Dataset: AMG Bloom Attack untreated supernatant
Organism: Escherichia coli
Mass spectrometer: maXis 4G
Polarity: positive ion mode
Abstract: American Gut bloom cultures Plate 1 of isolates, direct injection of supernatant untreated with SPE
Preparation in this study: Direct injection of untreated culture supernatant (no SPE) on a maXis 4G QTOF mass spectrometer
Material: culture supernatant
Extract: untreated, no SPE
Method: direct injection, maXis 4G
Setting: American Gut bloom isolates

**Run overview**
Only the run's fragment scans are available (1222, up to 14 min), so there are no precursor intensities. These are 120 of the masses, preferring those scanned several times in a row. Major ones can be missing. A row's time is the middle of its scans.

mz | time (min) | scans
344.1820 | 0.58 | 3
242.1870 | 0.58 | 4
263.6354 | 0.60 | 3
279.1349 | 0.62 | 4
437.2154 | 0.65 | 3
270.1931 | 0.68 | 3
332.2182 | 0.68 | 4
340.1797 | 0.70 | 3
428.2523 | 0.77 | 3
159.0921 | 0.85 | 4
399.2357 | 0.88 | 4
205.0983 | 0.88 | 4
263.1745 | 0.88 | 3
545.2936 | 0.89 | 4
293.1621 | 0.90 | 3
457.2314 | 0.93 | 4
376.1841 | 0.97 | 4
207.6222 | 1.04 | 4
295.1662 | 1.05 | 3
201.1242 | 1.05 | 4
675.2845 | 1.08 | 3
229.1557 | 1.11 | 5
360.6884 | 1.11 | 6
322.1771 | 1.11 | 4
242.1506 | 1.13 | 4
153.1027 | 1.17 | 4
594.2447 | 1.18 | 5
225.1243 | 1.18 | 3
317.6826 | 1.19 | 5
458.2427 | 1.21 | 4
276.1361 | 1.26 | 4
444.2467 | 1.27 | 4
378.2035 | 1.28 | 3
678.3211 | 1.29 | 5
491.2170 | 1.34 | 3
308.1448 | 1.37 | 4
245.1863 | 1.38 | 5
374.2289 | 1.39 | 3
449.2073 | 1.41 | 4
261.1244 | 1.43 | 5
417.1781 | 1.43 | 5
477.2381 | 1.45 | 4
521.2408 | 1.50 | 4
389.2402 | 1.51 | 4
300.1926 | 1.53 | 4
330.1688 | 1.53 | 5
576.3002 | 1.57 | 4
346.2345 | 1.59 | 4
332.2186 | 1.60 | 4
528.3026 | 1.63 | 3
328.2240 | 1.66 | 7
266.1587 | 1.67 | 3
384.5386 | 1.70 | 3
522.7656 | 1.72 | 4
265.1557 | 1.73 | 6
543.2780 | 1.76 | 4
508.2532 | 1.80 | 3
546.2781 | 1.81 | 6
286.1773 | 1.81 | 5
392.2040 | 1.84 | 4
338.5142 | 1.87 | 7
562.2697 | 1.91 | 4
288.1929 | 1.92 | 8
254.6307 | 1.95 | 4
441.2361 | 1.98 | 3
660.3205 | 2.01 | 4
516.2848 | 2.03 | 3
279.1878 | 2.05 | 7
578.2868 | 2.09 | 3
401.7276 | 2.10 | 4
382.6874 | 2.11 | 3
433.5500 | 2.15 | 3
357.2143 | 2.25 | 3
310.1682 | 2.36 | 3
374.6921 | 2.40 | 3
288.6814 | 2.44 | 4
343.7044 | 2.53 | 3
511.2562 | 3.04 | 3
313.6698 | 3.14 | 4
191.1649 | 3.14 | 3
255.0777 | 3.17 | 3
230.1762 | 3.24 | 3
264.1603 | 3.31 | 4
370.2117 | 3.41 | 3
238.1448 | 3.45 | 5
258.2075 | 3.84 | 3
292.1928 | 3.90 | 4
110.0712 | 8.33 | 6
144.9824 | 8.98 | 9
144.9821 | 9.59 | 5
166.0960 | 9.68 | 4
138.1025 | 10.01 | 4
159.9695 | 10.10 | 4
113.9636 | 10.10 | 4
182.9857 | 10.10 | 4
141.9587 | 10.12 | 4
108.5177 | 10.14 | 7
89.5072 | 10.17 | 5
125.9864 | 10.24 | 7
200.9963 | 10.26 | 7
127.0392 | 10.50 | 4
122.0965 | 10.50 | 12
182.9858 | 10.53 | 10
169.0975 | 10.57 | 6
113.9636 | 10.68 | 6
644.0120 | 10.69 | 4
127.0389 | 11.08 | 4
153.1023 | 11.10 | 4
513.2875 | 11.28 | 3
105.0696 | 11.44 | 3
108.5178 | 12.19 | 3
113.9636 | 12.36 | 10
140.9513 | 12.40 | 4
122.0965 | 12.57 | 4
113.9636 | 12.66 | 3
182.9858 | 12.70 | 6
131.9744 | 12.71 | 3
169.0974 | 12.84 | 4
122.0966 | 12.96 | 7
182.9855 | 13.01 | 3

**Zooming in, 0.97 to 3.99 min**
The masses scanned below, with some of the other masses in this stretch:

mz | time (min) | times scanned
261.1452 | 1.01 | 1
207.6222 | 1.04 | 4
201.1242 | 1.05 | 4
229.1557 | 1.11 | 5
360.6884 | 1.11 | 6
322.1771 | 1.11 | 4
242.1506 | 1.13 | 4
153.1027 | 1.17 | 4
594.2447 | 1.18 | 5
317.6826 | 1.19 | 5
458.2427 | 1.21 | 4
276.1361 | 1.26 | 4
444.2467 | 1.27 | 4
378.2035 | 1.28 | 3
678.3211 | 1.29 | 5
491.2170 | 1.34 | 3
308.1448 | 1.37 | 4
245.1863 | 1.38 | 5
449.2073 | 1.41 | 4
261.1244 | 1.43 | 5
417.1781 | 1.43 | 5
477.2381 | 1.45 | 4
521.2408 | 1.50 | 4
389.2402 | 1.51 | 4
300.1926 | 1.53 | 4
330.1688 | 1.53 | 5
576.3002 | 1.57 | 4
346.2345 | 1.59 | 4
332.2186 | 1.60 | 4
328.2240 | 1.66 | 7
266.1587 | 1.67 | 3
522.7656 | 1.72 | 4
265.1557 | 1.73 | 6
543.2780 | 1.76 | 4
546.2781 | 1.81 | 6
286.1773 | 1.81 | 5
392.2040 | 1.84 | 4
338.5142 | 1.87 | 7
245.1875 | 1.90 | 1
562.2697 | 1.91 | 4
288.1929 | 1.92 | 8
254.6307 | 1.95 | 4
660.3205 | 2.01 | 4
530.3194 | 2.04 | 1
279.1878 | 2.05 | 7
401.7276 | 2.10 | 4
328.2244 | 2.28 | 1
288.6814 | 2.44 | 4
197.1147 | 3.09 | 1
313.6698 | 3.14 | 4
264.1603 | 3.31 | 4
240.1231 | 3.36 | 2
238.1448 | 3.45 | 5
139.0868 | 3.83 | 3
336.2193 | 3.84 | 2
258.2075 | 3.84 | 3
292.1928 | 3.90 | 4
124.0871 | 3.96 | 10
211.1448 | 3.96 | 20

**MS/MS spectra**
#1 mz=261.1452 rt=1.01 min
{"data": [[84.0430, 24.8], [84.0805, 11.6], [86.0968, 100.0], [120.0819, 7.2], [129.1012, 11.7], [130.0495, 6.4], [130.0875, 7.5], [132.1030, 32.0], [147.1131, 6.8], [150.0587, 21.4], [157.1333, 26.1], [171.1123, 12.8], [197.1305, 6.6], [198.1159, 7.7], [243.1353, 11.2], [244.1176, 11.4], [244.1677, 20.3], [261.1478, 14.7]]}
Likely formula C11H20N2O5 ([M+H]+, ion C11H21N2O5+). Class: Carboxylic acids and derivatives.
Peaks:
  84.0805 = C5H10N+ (C6H11NO5 lost)
  86.0968 = C5H12N+ (C6H9NO5 lost)
  120.0819 = C8H10N+
  130.0495 = C5H8NO3+ (C6H13NO2 lost)
  130.0875 = C6H12NO2+ (C5H9NO3 lost)
  132.1030 = C6H14NO2+ (C5H7NO3 lost)
  147.1131 = C6H15N2O2+ (C5H6O3 lost)
  157.1333 = C8H17N2O+ (C3H4O4 lost)
  171.1123 = C8H15N2O2+ (C3H6O3 lost)
  243.1353 = C11H19N2O4+ (H2O lost)
  244.1176 = C11H18NO5+ (NH3 lost)
  261.1478 = C11H21N2O5+ precursor
Structure candidates for C11H20N2O5 [M+H]+, most likely first:
  gamma-Glutamylleucine, CC(C)CC(NC(=O)CCC(N)C(=O)O)C(=O)O 20%
  gamma-Glu-Ile, CCC(C)C(NC(=O)CCC(N)C(=O)O)C(=O)O 11%
  other 69%

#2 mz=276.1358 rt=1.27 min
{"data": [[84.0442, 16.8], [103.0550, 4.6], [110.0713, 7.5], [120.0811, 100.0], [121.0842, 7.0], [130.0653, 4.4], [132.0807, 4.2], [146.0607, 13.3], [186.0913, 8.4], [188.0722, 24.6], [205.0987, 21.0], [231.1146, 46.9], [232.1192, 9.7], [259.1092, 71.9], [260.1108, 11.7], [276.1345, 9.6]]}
[M+H]+ of C14H17N3O3; a weak lead is Alanyl-tryptophan, CC(N)C(=O)NC(Cc1c[nH]c2ccccc12)C(=O)O or something close to it. Class: Carboxylic acids and derivatives.
Peaks:
  84.0442 = C4H6NO+ (C10H12N2O2 lost)
  103.0550 = C8H7+ (C6H11N3O3 lost)
  110.0713 = C5H8N3+ (C9H10O3 lost)
  120.0811 = C8H10N+ (C6H8N2O3 lost)
  130.0653 = C9H8N+ (C5H10N2O3 lost)
  132.0807 = C9H10N+ (C5H8N2O3 lost)
  146.0607 = C9H8NO+ (C5H10N2O2 lost)
  186.0913 = C12H12NO+ (C2H6N2O2 lost)
  188.0722 = C11H10NO2+ (C3H8N2O lost)
  205.0987 = C11H13N2O2+ (C3H5NO lost)
  231.1146 = C13H15N2O2+ (CH3NO lost)
  259.1092 = C14H15N2O3+ (NH3 lost)
  276.1345 = C14H18N3O3+ precursor

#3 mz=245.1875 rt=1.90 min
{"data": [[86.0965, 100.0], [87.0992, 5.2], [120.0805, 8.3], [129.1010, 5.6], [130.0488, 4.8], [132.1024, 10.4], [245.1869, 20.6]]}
Likely formula C12H24N2O3 ([M+H]+, ion C12H25N2O3+). Class: Carboxylic acids and derivatives.
Peaks:
  86.0965 = C5H12N+ (C7H13NO3 lost)
  120.0805 = C8H10N+
  132.1024 = C6H14NO2+ (C6H11NO lost)
  245.1869 = C12H25N2O3+ precursor
Structure candidates for C12H24N2O3 [M+H]+, most likely first:
  Leucylleucine, CC(C)CC(N)C(=O)NC(CC(C)C)C(=O)O 34%
  H-Leu-Ile-OH, CCC(C)C(NC(=O)C(N)CC(C)C)C(=O)O 10%
  H-Ile-Leu-OH, CCC(C)C(N)C(=O)NC(CC(C)C)C(=O)O 4%
  other 52%

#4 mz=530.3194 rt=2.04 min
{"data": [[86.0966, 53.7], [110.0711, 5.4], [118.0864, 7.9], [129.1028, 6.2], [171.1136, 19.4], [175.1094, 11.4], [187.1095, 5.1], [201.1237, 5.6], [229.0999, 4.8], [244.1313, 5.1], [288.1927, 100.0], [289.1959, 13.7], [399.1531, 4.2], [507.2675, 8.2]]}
Likely formula C24H43N5O8 ([M+H]+, ion C24H44N5O8+).
Peaks:
  86.0966 = C5H12N+
  110.0711 = C5H8N3+
  118.0864 = C5H12NO2+
  129.1028 = C6H13N2O+
  171.1136 = C8H15N2O2+
  187.1095 = C8H15N2O3+
  201.1237 = C9H17N2O3+
  288.1927 = C13H26N3O4+

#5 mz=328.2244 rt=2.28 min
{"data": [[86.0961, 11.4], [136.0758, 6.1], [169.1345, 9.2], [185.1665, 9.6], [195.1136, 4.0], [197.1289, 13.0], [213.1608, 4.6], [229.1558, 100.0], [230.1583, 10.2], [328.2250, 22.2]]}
Likely formula C16H29N3O4 ([M+H]+, ion C16H30N3O4+). Class: Carboxylic acids and derivatives.
Peaks:
  86.0961 = C5H12N+
  136.0758 = C8H10NO+ (C8H20N2O3 lost)
  169.1345 = C9H17N2O+ (C7H13NO3 lost)
  185.1665 = C10H21N2O+ (C6H9NO3 lost)
  195.1136 = C10H15N2O2+ (C6H15NO2 lost)
  197.1289 = C10H17N2O2+ (C6H13NO2 lost)
  213.1608 = C11H21N2O2+ (C5H9NO2 lost)
  229.1558 = C11H21N2O3+ (C5H9NO lost)
  328.2250 = C16H30N3O4+ precursor
Structure candidates for C16H29N3O4 [M+H]+, most likely first:
  Diprotin B, CC(C)CC(NC(=O)C1CCCN1C(=O)C(N)C(C)C)C(=O)O 50%
  CCC(C)C(NC(=O)C1CCCN1C(=O)C(N)C(C)C)C(=O)O 31%
  other 19%

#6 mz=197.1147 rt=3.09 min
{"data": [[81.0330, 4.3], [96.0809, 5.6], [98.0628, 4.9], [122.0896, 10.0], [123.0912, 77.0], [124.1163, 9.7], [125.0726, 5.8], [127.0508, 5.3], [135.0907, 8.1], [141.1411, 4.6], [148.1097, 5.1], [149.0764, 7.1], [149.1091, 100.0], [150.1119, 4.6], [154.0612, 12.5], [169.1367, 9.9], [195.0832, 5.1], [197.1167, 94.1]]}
Small ions: 154.0612 C6H8N3O2+. No confident formula. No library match.

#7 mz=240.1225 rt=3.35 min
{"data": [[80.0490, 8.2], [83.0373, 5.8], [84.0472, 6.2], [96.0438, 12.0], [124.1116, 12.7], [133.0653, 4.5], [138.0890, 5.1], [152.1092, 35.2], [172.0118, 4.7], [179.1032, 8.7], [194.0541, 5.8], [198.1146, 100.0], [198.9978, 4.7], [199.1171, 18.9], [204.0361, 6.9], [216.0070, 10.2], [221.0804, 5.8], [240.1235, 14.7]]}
Tentative composition C12H18NO4+. A better scan would help confirm this. Much of the strong signal is not assigned to this ion.

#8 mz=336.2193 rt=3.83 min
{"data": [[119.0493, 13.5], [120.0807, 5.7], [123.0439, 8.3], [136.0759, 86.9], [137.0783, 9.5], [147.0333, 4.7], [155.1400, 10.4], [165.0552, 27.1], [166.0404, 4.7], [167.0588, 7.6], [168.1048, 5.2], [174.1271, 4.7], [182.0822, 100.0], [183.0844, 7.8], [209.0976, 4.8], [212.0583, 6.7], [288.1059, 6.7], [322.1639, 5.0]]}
[M+H]+ of C19H29NO4. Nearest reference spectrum C10:0 N-Acyl Tyrosine, C(=O)(O)C(Cc1ccc(O)cc1)NC(=O)CCCCCCCCC; the fit is partial, so an isomer is as likely. Class: Carboxylic acids and derivatives.
Peaks:
  119.0493 = C8H7O+
  123.0439 = C7H7O2+
  136.0759 = C8H10NO+
  165.0552 = C9H9O3+ (C10H21NO lost)
  182.0822 = C9H12NO3+ (C10H18O lost)

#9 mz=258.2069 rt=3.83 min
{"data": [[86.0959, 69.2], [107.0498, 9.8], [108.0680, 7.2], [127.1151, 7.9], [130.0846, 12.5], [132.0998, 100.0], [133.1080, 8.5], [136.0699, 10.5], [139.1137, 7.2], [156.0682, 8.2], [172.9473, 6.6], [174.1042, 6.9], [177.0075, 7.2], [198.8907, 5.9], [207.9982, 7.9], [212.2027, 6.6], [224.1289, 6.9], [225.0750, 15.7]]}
Composition C14H28NO3+; not identified further. A better scan would help confirm this. Much of the strong signal is not assigned to this ion.

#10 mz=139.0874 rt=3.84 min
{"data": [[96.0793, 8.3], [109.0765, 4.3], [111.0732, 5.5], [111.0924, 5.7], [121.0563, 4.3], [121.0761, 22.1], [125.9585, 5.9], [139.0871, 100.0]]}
Likely formula C7H10N2O ([M+H]+, ion C7H11N2O+).
Peaks:
  109.0765 = C6H9N2+ (CH2O lost)
  111.0924 = C6H11N2+ (CO lost)
  121.0761 = C7H9N2+ (H2O lost)
  139.0871 = C7H11N2O+ precursor
Structure candidates for C7H10N2O [M+H]+, most likely first:
  4,7-dimethyl-5,6-dihydro-1,3-diazepin-2-one, CC1=NC(=O)N=C(C)CC1 20%
  3-(2-methyl-1H-imidazol-5-yl)prop-2-en-1-ol, Cc1ncc(C=CCO)[nH]1 4%
  other 76%

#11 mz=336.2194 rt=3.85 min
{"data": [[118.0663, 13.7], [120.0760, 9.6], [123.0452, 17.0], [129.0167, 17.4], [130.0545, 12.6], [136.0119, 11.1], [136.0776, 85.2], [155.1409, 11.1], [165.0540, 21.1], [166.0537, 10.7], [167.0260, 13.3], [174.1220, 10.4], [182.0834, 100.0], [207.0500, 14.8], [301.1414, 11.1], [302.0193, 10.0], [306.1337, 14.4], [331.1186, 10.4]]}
Tentative composition C19H30NO4+. A better scan would help confirm this. Much of the strong signal is not assigned to this ion.

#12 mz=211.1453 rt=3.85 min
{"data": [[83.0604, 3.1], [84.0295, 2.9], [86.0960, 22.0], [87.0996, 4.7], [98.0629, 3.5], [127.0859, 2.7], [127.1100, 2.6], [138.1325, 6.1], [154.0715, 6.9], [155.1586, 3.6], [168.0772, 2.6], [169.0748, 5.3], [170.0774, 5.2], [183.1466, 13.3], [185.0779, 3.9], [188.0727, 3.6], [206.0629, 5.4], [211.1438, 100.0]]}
Tentative composition C11H19N2O2+.

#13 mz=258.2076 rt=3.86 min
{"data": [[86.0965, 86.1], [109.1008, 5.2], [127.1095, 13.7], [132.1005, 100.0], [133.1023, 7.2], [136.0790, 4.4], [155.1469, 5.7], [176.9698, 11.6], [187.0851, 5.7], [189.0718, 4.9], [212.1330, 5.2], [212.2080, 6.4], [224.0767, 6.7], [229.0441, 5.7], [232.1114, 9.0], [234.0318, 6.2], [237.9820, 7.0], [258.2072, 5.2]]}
Composition C14H28NO3+; not identified further. A better scan would help confirm this.

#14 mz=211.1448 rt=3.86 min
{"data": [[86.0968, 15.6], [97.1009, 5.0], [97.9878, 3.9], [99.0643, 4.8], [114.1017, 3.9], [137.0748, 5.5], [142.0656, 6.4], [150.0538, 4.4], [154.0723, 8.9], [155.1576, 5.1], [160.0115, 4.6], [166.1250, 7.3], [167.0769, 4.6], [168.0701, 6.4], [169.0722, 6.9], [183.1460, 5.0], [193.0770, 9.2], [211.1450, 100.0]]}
Likely formula C11H18N2O2 ([M+H]+, ion C11H19N2O2+).

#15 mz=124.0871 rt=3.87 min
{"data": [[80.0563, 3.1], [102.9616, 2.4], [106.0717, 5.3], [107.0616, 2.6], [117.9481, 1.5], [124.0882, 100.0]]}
Likely formula C6H9N3 ([M+H]+, ion C6H10N3+).

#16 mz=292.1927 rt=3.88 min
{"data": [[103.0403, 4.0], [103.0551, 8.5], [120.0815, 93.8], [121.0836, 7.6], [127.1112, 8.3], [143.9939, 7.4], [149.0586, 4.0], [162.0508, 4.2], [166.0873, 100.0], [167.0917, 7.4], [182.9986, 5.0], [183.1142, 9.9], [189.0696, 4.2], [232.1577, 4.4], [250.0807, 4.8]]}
[M+H]+ of C17H25NO3; a weak lead is Phe-C8:0, CCCCCCCC(=O)NC(Cc1ccccc1)C(=O)O or something close to it. A better scan would help confirm this.
Peaks:
  103.0403 = C4H7O3+ (C13H19N lost)
  103.0551 = C8H7+ (C9H19NO3 lost)
  120.0815 = C8H10N+ (C9H16O3 lost)
  127.1112 = C8H15O+ (C9H11NO2 lost)
  166.0873 = C9H12NO2+ (C8H14O lost)
Structure candidates for C17H25NO3 [M+H]+, most likely first:
  Phe-C8:0, CCCCCCCC(=O)NC(Cc1ccccc1)C(=O)O 35%
  other 65%

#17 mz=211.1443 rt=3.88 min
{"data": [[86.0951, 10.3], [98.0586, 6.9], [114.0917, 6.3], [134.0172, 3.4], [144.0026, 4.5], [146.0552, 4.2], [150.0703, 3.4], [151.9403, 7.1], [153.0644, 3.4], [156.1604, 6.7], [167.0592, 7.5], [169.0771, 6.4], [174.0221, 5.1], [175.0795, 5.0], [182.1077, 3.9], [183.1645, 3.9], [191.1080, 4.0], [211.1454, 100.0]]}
Likely formula C11H18N2O2 ([M+H]+, ion C11H19N2O2+).

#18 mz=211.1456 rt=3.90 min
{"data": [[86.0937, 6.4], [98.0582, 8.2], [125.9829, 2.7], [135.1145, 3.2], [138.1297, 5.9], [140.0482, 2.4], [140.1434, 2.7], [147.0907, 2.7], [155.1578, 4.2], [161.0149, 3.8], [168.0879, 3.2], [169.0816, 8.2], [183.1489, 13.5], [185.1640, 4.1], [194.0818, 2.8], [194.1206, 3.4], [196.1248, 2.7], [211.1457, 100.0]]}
Tentative composition C11H19N2O2+.

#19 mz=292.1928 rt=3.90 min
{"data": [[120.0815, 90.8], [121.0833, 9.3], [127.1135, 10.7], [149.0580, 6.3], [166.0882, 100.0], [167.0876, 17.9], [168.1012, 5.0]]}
Composition C17H26NO3+; not identified further. A better scan would help confirm this. Much of the strong signal is not assigned to this ion.

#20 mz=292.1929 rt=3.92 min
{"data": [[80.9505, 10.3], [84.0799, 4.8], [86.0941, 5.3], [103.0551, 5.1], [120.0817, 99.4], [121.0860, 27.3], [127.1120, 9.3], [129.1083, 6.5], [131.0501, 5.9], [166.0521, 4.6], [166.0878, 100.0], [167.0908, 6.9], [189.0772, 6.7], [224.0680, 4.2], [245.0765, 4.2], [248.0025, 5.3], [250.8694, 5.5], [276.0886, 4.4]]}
[M+H]+ of C17H25NO3; best candidate, uncertain: Phe-C8:0, CCCCCCCC(=O)NC(Cc1ccccc1)C(=O)O. Class: Carboxylic acids and derivatives.
Peaks:
  103.0551 = C8H7+ (C9H19NO3 lost)
  120.0817 = C8H10N+ (C9H16O3 lost)
  127.1120 = C8H15O+ (C9H11NO2 lost)
  131.0501 = C9H7O+ (C8H19NO2 lost)
  166.0878 = C9H12NO2+ (C8H14O lost)
Structure candidates for C17H25NO3 [M+H]+, most likely first:
  Phe-C8:0, CCCCCCCC(=O)NC(Cc1ccccc1)C(=O)O 68%
  other 32%

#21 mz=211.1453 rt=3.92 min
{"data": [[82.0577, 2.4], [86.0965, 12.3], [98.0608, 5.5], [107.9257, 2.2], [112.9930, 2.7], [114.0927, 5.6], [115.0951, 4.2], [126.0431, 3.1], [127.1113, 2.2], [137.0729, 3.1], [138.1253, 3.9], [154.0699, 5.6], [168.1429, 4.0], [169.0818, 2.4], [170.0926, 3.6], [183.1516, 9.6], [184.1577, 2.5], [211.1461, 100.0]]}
[M+H]+ of C11H18N2O2; a weak lead is Cyclo(proline-leucine), CC(C)CC1NC(=O)C2CCCN2C1=O or something close to it.

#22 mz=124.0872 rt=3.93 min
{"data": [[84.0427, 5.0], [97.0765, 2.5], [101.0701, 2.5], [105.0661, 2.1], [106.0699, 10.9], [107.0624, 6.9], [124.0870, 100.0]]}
Likely formula C6H9N3 ([M+H]+, ion C6H10N3+).

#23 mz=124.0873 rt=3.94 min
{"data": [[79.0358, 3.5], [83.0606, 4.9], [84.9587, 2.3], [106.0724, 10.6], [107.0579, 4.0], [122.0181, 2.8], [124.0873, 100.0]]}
Composition C6H10N3+; not identified further. A better scan would help confirm this.

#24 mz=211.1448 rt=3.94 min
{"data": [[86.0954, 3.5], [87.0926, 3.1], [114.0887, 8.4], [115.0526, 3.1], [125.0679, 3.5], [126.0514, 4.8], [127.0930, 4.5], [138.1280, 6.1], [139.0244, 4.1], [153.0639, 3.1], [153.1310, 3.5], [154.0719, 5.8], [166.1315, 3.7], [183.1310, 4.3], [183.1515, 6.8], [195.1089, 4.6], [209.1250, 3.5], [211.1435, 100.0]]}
Composition C11H19N2O2+; not identified further.

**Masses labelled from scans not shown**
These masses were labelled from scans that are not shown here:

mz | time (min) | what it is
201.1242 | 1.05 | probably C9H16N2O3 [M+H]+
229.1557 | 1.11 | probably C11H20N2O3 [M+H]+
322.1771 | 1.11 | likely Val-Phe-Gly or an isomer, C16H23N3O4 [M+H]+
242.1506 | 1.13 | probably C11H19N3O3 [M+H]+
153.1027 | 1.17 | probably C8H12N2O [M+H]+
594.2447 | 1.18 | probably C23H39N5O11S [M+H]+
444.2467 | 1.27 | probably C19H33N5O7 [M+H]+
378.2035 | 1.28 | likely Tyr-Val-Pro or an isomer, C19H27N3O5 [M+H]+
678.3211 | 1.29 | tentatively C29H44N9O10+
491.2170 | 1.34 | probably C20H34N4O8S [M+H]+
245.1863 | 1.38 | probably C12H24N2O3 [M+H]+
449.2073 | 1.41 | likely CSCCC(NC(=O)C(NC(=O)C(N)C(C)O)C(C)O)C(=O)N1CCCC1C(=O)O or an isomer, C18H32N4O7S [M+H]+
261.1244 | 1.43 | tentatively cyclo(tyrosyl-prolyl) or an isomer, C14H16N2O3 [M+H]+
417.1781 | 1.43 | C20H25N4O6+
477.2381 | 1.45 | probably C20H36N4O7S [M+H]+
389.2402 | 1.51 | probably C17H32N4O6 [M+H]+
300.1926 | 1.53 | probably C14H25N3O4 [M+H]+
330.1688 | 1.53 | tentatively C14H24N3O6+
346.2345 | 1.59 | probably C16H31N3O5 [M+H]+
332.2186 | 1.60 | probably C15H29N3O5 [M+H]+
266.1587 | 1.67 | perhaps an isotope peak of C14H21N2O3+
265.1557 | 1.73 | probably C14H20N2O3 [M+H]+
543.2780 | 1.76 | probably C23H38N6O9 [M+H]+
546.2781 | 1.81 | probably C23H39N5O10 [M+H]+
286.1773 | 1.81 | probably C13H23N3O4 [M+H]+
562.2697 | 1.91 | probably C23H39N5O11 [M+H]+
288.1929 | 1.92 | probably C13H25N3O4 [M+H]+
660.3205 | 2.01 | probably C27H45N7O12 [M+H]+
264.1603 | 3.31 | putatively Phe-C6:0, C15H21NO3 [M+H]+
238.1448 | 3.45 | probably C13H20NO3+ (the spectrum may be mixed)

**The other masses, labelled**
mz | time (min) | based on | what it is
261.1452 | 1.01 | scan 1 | probably C11H20N2O5 [M+H]+
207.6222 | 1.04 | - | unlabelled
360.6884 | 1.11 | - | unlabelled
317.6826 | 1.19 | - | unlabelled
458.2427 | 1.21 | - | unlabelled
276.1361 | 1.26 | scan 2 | tentatively Alanyl-tryptophan or an isomer, C14H17N3O3 [M+H]+
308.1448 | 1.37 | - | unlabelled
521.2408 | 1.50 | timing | probably [2M+H]+ of the molecule that gives 261.1244 (tentatively cyclo(tyrosyl-prolyl) or an isomer)
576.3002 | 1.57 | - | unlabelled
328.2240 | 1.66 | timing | probably [M+H-H2O]+ of the molecule that gives 346.2345 (C16H31N3O5)
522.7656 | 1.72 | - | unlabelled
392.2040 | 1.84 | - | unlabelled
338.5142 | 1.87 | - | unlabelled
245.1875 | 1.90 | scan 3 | probably C12H24N2O3 [M+H]+
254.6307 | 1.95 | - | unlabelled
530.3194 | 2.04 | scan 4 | probably C24H43N5O8 [M+H]+
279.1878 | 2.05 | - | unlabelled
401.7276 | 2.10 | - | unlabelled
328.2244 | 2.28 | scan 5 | probably C16H29N3O4 [M+H]+
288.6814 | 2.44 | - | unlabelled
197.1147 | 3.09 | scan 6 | unlabelled
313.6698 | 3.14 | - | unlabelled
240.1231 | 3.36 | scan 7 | tentatively C12H18NO4+ (the spectrum may be mixed)
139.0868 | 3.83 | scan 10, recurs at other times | probably C7H10N2O [M+H]+ (perhaps background, or a peak's tail)
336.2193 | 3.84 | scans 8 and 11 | tentatively C10:0 N-Acyl Tyrosine or an isomer, C19H29NO4 [M+H]+
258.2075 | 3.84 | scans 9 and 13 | probably C14H28NO3+ (the spectrum may be mixed)
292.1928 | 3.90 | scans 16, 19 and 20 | tentatively Phe-C8:0 or an isomer, C17H25NO3 [M+H]+
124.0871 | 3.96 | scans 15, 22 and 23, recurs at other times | probably C6H9N3 [M+H]+ (perhaps background, or a peak's tail)
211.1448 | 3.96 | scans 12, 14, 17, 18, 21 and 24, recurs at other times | tentatively Cyclo(proline-leucine) or an isomer, C11H18N2O2 [M+H]+ (perhaps background, or a peak's tail)

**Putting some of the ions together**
- At 1.43 min, 2 masses probably come from one molecule, tentatively cyclo(tyrosyl-prolyl) or an isomer (C14H16N2O3): 261.1244 [M+H]+ and 521.2408 [2M+H]+.
- At 1.59 min, 2 masses probably come from one molecule, C16H31N3O5: 346.2345 [M+H]+ and 328.2240 [M+H-H2O]+.